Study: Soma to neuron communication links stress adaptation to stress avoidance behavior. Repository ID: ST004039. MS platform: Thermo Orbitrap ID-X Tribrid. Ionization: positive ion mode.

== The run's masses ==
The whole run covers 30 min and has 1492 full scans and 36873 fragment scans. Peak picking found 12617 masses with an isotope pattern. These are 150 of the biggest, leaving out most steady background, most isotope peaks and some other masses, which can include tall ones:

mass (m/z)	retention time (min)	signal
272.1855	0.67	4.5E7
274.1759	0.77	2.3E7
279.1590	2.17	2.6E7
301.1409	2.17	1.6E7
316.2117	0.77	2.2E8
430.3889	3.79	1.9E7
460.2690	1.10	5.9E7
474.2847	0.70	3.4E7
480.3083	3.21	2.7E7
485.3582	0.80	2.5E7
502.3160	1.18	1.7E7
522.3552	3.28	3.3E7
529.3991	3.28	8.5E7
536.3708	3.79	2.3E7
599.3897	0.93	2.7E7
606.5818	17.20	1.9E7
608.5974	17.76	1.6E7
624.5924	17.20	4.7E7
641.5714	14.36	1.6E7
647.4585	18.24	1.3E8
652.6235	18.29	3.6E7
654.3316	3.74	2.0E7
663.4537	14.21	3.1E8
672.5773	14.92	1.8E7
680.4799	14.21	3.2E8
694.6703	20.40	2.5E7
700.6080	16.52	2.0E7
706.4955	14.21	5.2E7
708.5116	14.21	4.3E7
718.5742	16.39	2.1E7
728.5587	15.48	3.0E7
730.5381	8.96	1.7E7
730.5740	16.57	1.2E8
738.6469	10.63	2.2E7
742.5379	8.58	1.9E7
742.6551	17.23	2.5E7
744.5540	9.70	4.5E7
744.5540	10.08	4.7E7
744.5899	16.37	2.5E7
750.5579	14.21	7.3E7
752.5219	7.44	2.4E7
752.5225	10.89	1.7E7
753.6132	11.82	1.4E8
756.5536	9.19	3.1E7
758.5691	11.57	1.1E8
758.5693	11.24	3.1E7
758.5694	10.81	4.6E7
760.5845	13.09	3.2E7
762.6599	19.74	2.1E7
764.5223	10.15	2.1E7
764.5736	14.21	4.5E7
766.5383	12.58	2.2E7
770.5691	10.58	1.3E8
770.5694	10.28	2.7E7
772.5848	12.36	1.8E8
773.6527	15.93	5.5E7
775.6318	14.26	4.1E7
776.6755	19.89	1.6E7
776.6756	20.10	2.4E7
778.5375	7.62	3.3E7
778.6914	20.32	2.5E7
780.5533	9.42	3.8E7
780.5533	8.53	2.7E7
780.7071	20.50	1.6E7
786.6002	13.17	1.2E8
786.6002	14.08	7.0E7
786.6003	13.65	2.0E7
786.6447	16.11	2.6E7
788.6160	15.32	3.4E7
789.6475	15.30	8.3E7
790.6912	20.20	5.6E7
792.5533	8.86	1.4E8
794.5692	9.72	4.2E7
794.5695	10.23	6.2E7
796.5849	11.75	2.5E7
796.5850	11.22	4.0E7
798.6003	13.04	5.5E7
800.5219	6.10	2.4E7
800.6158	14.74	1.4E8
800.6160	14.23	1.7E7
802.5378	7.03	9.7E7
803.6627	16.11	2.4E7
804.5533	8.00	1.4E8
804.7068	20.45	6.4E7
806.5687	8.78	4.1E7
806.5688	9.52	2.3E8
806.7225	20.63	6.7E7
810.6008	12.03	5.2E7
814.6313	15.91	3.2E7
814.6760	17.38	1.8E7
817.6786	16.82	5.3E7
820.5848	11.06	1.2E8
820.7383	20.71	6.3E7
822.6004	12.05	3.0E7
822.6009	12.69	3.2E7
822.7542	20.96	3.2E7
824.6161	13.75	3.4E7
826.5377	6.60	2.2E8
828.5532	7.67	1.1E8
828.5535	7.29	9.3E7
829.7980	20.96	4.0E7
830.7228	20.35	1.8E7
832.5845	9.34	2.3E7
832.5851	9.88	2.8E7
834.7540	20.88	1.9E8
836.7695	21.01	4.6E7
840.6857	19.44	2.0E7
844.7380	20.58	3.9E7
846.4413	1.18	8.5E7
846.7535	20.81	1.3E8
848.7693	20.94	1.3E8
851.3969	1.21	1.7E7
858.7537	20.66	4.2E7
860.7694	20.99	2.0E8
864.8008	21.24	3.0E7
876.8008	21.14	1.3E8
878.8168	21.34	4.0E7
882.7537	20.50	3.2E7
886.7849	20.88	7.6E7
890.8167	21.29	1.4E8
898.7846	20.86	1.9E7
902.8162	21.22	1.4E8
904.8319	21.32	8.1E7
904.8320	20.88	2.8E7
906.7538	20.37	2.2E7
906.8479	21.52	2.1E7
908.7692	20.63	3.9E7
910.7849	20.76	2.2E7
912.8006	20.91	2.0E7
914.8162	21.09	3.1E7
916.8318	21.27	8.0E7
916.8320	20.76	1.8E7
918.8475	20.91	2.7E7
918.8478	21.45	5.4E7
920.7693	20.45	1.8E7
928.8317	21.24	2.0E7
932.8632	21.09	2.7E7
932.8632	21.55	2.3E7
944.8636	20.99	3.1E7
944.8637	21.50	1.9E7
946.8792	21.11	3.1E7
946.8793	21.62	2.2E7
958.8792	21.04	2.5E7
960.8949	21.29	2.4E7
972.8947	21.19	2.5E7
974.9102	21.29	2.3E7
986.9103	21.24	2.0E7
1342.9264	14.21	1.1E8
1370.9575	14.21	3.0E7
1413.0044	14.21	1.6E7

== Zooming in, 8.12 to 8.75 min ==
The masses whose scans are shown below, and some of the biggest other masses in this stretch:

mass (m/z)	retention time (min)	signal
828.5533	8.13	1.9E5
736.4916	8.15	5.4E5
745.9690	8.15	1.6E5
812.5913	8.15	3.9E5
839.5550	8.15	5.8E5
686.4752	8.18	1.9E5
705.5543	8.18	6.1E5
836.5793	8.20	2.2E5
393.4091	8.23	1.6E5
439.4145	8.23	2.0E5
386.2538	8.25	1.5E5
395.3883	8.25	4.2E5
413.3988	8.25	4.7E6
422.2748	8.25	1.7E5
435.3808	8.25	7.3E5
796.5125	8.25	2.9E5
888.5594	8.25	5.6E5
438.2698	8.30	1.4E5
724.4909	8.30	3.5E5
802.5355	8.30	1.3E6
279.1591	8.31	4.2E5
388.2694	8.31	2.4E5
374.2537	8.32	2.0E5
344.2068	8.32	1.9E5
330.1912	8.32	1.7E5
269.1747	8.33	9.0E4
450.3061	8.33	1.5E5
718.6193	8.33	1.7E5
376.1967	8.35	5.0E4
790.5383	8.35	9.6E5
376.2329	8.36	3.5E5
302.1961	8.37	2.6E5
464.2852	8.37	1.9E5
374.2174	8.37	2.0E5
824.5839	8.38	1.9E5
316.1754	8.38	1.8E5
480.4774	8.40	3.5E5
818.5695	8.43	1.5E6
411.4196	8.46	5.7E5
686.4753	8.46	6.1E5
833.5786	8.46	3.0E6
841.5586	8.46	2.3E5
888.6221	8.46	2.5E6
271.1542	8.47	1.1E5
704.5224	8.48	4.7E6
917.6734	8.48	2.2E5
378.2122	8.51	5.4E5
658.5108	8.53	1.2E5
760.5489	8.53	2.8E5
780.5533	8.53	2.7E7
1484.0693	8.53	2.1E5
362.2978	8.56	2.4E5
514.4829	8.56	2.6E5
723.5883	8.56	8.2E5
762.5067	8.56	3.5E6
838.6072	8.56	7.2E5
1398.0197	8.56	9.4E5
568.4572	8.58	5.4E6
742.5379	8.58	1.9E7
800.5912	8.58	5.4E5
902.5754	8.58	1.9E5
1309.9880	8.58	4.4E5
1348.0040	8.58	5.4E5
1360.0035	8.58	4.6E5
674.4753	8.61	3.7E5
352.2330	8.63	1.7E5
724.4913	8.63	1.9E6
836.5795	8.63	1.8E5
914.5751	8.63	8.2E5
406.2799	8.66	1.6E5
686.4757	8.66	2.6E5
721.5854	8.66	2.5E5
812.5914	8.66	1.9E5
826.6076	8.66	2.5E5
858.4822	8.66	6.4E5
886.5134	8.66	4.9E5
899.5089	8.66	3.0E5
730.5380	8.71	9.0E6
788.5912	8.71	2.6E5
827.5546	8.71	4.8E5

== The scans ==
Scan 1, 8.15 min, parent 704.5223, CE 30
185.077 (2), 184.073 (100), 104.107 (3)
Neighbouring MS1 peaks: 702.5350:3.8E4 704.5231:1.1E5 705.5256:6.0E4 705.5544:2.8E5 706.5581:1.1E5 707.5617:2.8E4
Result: PC 30:1, C38H74NO8P, [M+H]+; phosphatidylcholine by its class-specific fragments.
Peak formulas, by exact mass:
184.073 C5H15NO4P+

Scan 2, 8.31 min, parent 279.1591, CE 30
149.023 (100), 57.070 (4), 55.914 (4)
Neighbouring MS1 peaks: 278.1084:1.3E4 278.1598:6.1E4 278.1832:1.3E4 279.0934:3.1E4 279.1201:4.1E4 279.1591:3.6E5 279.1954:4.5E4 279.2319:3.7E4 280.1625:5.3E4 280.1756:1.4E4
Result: Tentatively Dibutyl phthalate, CCCCOC(=O)c1ccccc1C(=O)OCCCC or a related isomer (C16H22O4, [M+H]+). Estimated probability 0.64. Class: Benzene and substituted derivatives.
Ranked candidates for C16H22O4 [M+H]+:
Dibutyl phthalate, CCCCOC(=O)c1ccccc1C(=O)OCCCC 43%
Diisobutyl phthalate, CC(C)COC(=O)c1ccccc1C(=O)OCC(C)C 9%
Octyl hydrogen phthalate, CCCCCCCCOC(=O)c1ccccc1C(=O)O 7%
something else 41%
Peak formulas, by exact mass:
149.023 C8H5O3+

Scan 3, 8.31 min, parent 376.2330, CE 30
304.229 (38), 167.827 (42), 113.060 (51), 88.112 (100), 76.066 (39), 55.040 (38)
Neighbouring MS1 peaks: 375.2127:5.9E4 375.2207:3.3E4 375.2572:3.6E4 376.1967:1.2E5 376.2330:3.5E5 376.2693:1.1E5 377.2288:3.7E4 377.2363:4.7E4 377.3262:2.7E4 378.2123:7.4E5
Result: Tentative composition C18H34NO7+. A better scan would help confirm this.

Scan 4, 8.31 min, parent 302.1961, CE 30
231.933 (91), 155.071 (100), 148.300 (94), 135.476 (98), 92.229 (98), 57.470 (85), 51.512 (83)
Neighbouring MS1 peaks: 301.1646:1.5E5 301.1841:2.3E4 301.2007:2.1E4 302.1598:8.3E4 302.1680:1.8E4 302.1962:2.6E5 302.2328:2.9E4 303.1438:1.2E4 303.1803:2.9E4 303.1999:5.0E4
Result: Tentative composition C15H28NO5+. A better scan would help confirm this. Much of the strong signal is not assigned to this ion.

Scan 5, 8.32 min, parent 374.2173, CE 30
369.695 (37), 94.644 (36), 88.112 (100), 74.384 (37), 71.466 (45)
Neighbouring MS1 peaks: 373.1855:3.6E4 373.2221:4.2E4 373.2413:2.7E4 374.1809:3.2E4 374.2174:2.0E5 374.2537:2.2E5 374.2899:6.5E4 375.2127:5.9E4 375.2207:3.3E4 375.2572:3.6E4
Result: Tentative composition C18H32NO7+. A better scan would help confirm this. Much of the strong signal is not assigned to this ion. The spectrum may be mixed.

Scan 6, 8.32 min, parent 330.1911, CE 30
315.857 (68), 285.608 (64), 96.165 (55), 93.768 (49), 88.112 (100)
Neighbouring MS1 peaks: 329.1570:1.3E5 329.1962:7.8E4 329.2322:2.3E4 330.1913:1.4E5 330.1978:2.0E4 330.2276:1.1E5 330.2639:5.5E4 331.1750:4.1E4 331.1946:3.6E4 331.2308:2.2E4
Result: Tentative composition C16H28NO6+. A better scan would help confirm this. Much of the strong signal is not assigned to this ion. The spectrum may be mixed.

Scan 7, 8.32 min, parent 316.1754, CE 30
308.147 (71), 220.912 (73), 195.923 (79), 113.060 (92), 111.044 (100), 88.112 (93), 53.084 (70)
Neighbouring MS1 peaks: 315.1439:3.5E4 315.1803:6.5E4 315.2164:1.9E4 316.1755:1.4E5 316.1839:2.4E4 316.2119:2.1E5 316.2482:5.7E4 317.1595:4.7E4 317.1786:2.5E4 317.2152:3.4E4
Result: Tentative composition C15H26NO6+. The spectrum may be mixed.

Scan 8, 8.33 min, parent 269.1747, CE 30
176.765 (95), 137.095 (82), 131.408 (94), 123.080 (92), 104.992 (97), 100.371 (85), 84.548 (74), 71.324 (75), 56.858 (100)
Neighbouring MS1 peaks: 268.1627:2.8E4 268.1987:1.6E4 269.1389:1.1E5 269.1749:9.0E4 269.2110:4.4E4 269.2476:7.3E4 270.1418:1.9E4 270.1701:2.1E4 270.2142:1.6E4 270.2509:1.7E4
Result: Tentative composition C15H25O4+. Much of the strong signal is not assigned to this ion. The spectrum may be mixed.

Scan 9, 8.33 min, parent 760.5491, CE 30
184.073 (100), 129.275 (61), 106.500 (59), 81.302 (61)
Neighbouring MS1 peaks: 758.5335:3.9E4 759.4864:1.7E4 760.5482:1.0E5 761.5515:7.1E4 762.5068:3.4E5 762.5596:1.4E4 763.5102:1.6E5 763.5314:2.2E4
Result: Tentative composition C41H79NO9P+. A better scan would help confirm this. Much of the strong signal is not assigned to this ion.

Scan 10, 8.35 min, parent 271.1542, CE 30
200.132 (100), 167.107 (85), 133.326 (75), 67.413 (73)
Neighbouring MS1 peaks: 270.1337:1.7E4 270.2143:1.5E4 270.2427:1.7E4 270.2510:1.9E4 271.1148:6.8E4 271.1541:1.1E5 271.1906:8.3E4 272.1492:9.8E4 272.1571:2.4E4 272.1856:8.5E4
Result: Tentative composition C14H23O5+. This ion alone may not settle the call. Much of the strong signal is not assigned to this ion. The spectrum may be mixed.

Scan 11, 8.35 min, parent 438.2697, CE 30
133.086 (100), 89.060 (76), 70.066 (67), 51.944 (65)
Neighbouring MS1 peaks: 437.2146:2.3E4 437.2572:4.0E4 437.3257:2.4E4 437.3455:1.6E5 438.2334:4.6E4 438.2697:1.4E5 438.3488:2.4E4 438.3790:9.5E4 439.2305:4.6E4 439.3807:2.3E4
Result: Tentative composition C20H40NO9+. Estimated probability 0.51. The spectrum may be mixed.
Ranked candidates for C20H39NO9 [M+H]+:
CC(C)(C)OC(=O)CCOCCOCCOCCOCCONC(=O)OC(C)(C)C 15%
something else 85%
Peak formulas, by exact mass:
89.060 C4H9O2+
133.086 C6H13O3+

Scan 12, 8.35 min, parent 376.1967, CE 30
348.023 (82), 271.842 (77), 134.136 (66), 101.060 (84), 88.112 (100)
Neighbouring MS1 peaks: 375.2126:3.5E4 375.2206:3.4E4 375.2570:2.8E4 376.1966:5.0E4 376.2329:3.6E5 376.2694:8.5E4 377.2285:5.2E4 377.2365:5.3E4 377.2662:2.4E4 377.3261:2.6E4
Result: Tentative composition C17H30NO8+. A better scan would help confirm this. Much of the strong signal is not assigned to this ion. The spectrum may be mixed.

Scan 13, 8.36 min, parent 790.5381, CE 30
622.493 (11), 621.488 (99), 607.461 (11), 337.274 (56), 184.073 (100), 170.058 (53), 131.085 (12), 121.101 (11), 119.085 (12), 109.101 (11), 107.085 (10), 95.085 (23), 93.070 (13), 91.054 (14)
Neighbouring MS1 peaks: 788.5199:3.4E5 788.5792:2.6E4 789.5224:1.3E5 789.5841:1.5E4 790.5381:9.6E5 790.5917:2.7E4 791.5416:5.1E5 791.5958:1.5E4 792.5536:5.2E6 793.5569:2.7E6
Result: Likely formula C45H76NO8P ([M+H]+, ion C45H77NO8P+). Estimated probability 1.00. Class: Glycerophospholipids.
Ranked candidates for C45H76NO8P [M+H]+:
CCC=CCC=CCC=CCC=CCC=CCCCC(=O)OC(COC(=O)CCCCCCCC=CCC=CCCCCC)COP(=O)(O)OCCN(C)C 22%
CCC=CCC=CCC=CCC=CCC=CCCCC(=O)OCC(COP(=O)(O)OCCN(C)C)OC(=O)CCCCCCCC=CCC=CCCCCC 17%
something else 61%
Peak formulas, by exact mass:
91.054 C7H7+
93.070 C7H9+
95.085 C7H11+
107.085 C8H11+
109.101 C8H13+
119.085 C9H11+
121.101 C9H13+
131.085 C10H11+
170.058 C4H13NO4P+
184.073 C5H15NO4P+
337.274 C21H37O3+
621.488 C41H65O4+

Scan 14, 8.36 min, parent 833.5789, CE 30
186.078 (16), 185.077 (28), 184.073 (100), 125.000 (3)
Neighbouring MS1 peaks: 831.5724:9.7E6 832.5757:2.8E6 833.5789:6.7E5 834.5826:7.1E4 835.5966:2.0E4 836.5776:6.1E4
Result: Tentative composition C47H82N2O8P+. This ion alone may not settle the call. Estimated probability 0.69.
Peak formulas, by exact mass:
184.073 C5H15NO4P+

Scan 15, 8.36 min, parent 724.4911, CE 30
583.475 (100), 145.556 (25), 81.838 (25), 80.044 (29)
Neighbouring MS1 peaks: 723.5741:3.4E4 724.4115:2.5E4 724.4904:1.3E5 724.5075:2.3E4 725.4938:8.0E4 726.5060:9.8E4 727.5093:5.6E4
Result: Ion formula C40H71NO8P+; adduct and structure open. A better scan would help confirm this.

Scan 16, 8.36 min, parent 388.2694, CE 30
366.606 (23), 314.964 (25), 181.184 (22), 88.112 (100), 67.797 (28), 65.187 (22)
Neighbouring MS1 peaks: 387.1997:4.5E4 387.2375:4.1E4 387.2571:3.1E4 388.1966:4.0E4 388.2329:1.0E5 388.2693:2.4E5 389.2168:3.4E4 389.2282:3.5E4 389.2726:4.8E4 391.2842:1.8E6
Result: Tentative composition C20H38NO6+.

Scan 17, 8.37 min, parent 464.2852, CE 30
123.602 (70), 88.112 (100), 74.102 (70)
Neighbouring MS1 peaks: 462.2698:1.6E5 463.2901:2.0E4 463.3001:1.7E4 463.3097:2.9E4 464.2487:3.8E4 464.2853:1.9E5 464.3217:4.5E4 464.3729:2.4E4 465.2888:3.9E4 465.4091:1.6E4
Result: Tentative composition C22H42NO9+. This ion alone may not settle the call. Much of the strong signal is not assigned to this ion.

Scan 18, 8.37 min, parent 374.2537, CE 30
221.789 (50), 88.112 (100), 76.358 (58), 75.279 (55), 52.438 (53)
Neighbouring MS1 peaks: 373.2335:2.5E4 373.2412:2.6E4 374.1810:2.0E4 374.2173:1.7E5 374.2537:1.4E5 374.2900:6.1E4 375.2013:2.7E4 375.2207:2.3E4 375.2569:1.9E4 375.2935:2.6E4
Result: Tentative composition C19H36NO6+. A better scan would help confirm this. Much of the strong signal is not assigned to this ion. The spectrum may be mixed.

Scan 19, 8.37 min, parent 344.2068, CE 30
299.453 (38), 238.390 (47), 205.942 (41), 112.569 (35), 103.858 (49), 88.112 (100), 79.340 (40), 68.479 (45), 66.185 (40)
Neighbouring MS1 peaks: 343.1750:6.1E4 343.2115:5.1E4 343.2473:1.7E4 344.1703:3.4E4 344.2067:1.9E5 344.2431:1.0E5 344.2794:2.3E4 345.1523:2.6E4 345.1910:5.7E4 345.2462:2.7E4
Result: Tentative composition C17H30NO6+. This ion alone may not settle the call. Much of the strong signal is not assigned to this ion. The spectrum may be mixed.

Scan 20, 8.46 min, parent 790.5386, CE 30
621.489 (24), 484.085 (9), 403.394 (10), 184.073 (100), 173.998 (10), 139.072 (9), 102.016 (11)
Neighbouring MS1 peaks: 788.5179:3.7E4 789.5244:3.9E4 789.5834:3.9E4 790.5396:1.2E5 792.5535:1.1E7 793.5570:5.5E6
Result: Tentative composition C45H77NO8P+. Estimated probability 0.82.
Peak formulas, by exact mass:
184.073 C5H15NO4P+

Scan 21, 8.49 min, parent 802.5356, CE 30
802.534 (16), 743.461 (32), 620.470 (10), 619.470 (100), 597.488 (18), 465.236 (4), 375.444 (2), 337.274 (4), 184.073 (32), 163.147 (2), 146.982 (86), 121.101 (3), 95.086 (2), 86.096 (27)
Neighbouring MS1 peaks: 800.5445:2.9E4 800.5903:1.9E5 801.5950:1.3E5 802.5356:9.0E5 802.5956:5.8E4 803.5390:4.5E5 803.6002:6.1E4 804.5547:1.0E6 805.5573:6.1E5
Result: Likely formula C44H78NO8P ([M+Na]+, ion C44H78NNaO8P+). Estimated probability 0.95.
Peak formulas, by exact mass:
86.096 C5H12N+
146.982 C2H5NaO4P+
337.274 C21H37O3+
597.488 C39H65O4+
743.461 C41H69NaO8P+ loss of C3H9N
802.534 precursor

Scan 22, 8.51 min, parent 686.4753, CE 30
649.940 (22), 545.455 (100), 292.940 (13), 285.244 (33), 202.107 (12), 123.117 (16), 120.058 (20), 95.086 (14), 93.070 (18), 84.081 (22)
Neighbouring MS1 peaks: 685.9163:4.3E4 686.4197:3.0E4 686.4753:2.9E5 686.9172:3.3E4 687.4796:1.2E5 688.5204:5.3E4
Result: [M+H]+ of PE 32:3, C37H68NO8P (rule-based lipid annotation). Sum composition; the individual chains are not resolved.
Peak formulas, by exact mass:
84.081 C5H10N+
93.070 C7H9+
95.086 C7H11+
123.117 C9H15+
202.107 C9H16NO4+
285.244 C20H31N+•
545.455 C35H61O4+

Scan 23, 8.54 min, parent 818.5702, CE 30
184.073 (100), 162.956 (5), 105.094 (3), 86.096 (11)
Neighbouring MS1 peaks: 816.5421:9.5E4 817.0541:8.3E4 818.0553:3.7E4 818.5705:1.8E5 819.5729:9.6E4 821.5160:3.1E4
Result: Likely formula C47H80NO8P ([M+H]+, ion C47H81NO8P+). Estimated probability 0.94. Class: Glycerophospholipids.
Peak formulas, by exact mass:
86.096 C5H12N+
184.073 C5H15NO4P+

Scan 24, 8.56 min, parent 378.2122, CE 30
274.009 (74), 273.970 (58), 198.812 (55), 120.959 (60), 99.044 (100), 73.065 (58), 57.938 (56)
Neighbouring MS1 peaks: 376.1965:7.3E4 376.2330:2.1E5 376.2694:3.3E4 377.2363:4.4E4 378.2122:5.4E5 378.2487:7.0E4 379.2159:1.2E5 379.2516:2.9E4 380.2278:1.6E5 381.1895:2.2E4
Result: Tentative composition C17H32NO8+. A better scan would help confirm this. Much of the strong signal is not assigned to this ion.

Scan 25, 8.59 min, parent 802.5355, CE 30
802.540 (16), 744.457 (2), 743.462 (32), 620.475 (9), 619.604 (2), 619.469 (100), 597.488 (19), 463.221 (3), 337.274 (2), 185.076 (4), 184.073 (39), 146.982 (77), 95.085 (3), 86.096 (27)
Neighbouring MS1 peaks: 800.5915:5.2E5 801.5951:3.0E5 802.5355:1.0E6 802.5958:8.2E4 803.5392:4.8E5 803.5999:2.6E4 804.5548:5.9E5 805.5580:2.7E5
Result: Likely formula C44H78NO8P ([M+Na]+, ion C44H78NNaO8P+). Estimated probability 0.95. Class: Glycerophospholipids.
Peak formulas, by exact mass:
86.096 C5H12N+
146.982 C2H5NaO4P+
597.488 C39H65O4+
743.462 C41H69NaO8P+ loss of C3H9N
802.540 precursor

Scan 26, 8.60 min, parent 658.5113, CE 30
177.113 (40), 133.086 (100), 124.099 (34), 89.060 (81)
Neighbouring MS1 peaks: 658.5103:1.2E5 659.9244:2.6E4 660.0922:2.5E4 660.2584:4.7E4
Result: Likely formula C33H68O11 ([M+NH4]+, ion C33H72NO11+). Estimated probability 0.77. Class: Organooxygen compounds. A better scan would help confirm this.
Ranked candidates for C33H68O11 [M+NH4]+:
C13-Alcohol-10-ethoxylate, CCCCCCCCCCCCCOCCOCCOCCOCCOCCOCCOCCOCCOCCOCCO 18%
something else 82%
Peak formulas, by exact mass:
89.060 C4H9O2+
133.086 C6H13O3+

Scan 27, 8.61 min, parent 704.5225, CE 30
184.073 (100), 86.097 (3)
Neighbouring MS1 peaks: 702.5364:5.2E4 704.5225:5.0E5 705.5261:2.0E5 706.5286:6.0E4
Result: [M+H]+ of PC 30:1, C38H74NO8P. Estimated probability 0.99.
Peak formulas, by exact mass:
184.073 C5H15NO4P+

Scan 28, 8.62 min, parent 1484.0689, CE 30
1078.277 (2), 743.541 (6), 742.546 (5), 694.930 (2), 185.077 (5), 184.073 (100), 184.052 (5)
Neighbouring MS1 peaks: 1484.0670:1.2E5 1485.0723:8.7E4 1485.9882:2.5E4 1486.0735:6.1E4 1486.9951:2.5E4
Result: Tentative composition C82H153N2O16P2+.
Peak formulas, by exact mass:
184.073 C5H15NO4P+

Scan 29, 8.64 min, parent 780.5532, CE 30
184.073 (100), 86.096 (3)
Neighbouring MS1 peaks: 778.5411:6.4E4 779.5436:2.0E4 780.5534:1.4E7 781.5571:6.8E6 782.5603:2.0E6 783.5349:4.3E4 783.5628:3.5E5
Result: Likely formula C44H78NO8P ([M+H]+, ion C44H79NO8P+). Estimated probability 1.00. Class: Glycerophospholipids.
Peak formulas, by exact mass:
184.073 C5H15NO4P+

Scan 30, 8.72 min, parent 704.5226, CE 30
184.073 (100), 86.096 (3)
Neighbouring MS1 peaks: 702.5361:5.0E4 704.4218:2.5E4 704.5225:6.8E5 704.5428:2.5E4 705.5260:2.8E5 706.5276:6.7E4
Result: Likely formula C38H74NO8P ([M+H]+, ion C38H75NO8P+). Estimated probability 0.96. Class: Glycerophospholipids.
Peak formulas, by exact mass:
184.073 C5H15NO4P+

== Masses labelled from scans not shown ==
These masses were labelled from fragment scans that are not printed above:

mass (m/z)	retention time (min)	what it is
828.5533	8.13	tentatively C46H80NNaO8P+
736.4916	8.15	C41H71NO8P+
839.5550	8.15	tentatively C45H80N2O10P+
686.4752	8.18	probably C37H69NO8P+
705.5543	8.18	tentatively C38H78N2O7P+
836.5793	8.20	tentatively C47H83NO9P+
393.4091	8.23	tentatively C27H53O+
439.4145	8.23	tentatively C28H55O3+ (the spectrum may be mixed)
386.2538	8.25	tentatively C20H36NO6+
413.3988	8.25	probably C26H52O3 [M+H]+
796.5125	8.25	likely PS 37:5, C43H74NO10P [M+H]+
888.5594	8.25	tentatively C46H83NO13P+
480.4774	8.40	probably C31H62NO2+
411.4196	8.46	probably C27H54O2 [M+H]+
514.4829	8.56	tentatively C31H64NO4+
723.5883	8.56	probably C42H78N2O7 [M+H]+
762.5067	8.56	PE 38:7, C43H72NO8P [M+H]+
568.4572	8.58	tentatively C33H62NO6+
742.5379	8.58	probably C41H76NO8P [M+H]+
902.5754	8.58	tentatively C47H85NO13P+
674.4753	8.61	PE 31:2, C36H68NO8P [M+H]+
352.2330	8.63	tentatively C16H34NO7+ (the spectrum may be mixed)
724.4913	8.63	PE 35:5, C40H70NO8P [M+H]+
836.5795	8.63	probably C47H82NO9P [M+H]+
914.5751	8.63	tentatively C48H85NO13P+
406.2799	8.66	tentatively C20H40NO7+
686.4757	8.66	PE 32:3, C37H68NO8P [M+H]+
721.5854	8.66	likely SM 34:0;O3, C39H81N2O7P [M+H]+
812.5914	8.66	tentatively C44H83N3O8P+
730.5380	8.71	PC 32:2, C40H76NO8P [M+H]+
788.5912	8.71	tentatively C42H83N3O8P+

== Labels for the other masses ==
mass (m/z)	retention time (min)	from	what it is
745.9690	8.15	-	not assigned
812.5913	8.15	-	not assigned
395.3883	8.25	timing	probably [M+H-H2O]+ of the molecule that gives 413.3988 (C26H52O3)
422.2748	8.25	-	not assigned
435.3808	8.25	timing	probably [M+Na]+ of the molecule that gives 413.3988 (C26H52O3)
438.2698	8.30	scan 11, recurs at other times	tentatively C20H40NO9+ (the spectrum may be mixed) (perhaps background, or a peak's tail)
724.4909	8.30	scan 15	probably C40H71NO8P+
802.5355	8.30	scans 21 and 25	probably C44H78NO8P [M+Na]+
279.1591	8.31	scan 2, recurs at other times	tentatively Dibutyl phthalate or an isomer, C16H22O4 [M+H]+, usually a lab contaminant (perhaps background, or a peak's tail)
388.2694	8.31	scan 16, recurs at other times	tentatively C20H38NO6+ (perhaps background, or a peak's tail)
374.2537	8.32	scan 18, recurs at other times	tentatively C19H36NO6+ (the spectrum may be mixed) (perhaps background, or a peak's tail)
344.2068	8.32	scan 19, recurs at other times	tentatively C17H30NO6+ (the spectrum may be mixed) (perhaps background, or a peak's tail)
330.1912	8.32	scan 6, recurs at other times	tentatively C16H28NO6+ (the spectrum may be mixed) (perhaps background, or a peak's tail)
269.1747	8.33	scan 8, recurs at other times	tentatively C15H25O4+ (the spectrum may be mixed) (perhaps background, or a peak's tail)
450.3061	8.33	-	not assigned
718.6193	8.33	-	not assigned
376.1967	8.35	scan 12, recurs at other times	tentatively C17H30NO8+ (the spectrum may be mixed) (perhaps background, or a peak's tail)
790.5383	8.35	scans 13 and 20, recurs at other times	probably C45H76NO8P [M+H]+ (perhaps background, or a peak's tail)
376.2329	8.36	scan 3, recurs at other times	tentatively C18H34NO7+ (perhaps background, or a peak's tail)
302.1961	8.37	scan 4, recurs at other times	tentatively C15H28NO5+ (the spectrum may be mixed) (perhaps background, or a peak's tail)
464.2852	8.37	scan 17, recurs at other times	tentatively C22H42NO9+ (the spectrum may be mixed) (perhaps background, or a peak's tail)
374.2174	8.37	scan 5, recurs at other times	tentatively C18H32NO7+ (the spectrum may be mixed) (perhaps background, or a peak's tail)
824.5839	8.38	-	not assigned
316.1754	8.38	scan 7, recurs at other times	tentatively C15H26NO6+ (the spectrum may be mixed) (perhaps background, or a peak's tail)
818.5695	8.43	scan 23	probably C47H80NO8P [M+H]+
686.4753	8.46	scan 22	PE 32:3, C37H68NO8P [M+H]+
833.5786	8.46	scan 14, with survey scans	probably an isotope peak of 830.5692, and not the ion that its scan alone suggests
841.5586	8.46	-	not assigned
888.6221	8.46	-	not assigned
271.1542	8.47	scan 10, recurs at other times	tentatively C14H23O5+ (the spectrum may be mixed) (perhaps background, or a peak's tail)
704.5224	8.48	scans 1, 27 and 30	PC 30:1, C38H74NO8P [M+H]+
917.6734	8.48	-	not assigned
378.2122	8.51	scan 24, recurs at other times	tentatively C17H32NO8+ (the spectrum may be mixed) (perhaps background, or a peak's tail)
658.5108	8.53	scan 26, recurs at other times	probably C33H68O11 [M+NH4]+ (perhaps background, or a peak's tail)
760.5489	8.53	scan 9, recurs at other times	tentatively C41H79NO9P+ (the spectrum may be mixed) (perhaps background, or a peak's tail)
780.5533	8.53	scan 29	probably C44H78NO8P [M+H]+
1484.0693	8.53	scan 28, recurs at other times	tentatively C82H153N2O16P2+ (perhaps background, or a peak's tail)
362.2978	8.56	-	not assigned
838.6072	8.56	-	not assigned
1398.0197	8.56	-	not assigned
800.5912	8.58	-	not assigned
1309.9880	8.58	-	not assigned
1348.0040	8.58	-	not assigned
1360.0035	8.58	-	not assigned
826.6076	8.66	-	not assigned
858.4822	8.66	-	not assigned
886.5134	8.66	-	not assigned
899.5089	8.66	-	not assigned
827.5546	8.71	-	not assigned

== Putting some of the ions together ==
- At 8.25 min, 3 masses probably come from one molecule, C26H52O3: 413.3988 [M+H]+, 435.3808 [M+Na]+ and 395.3883 [M+H-H2O]+.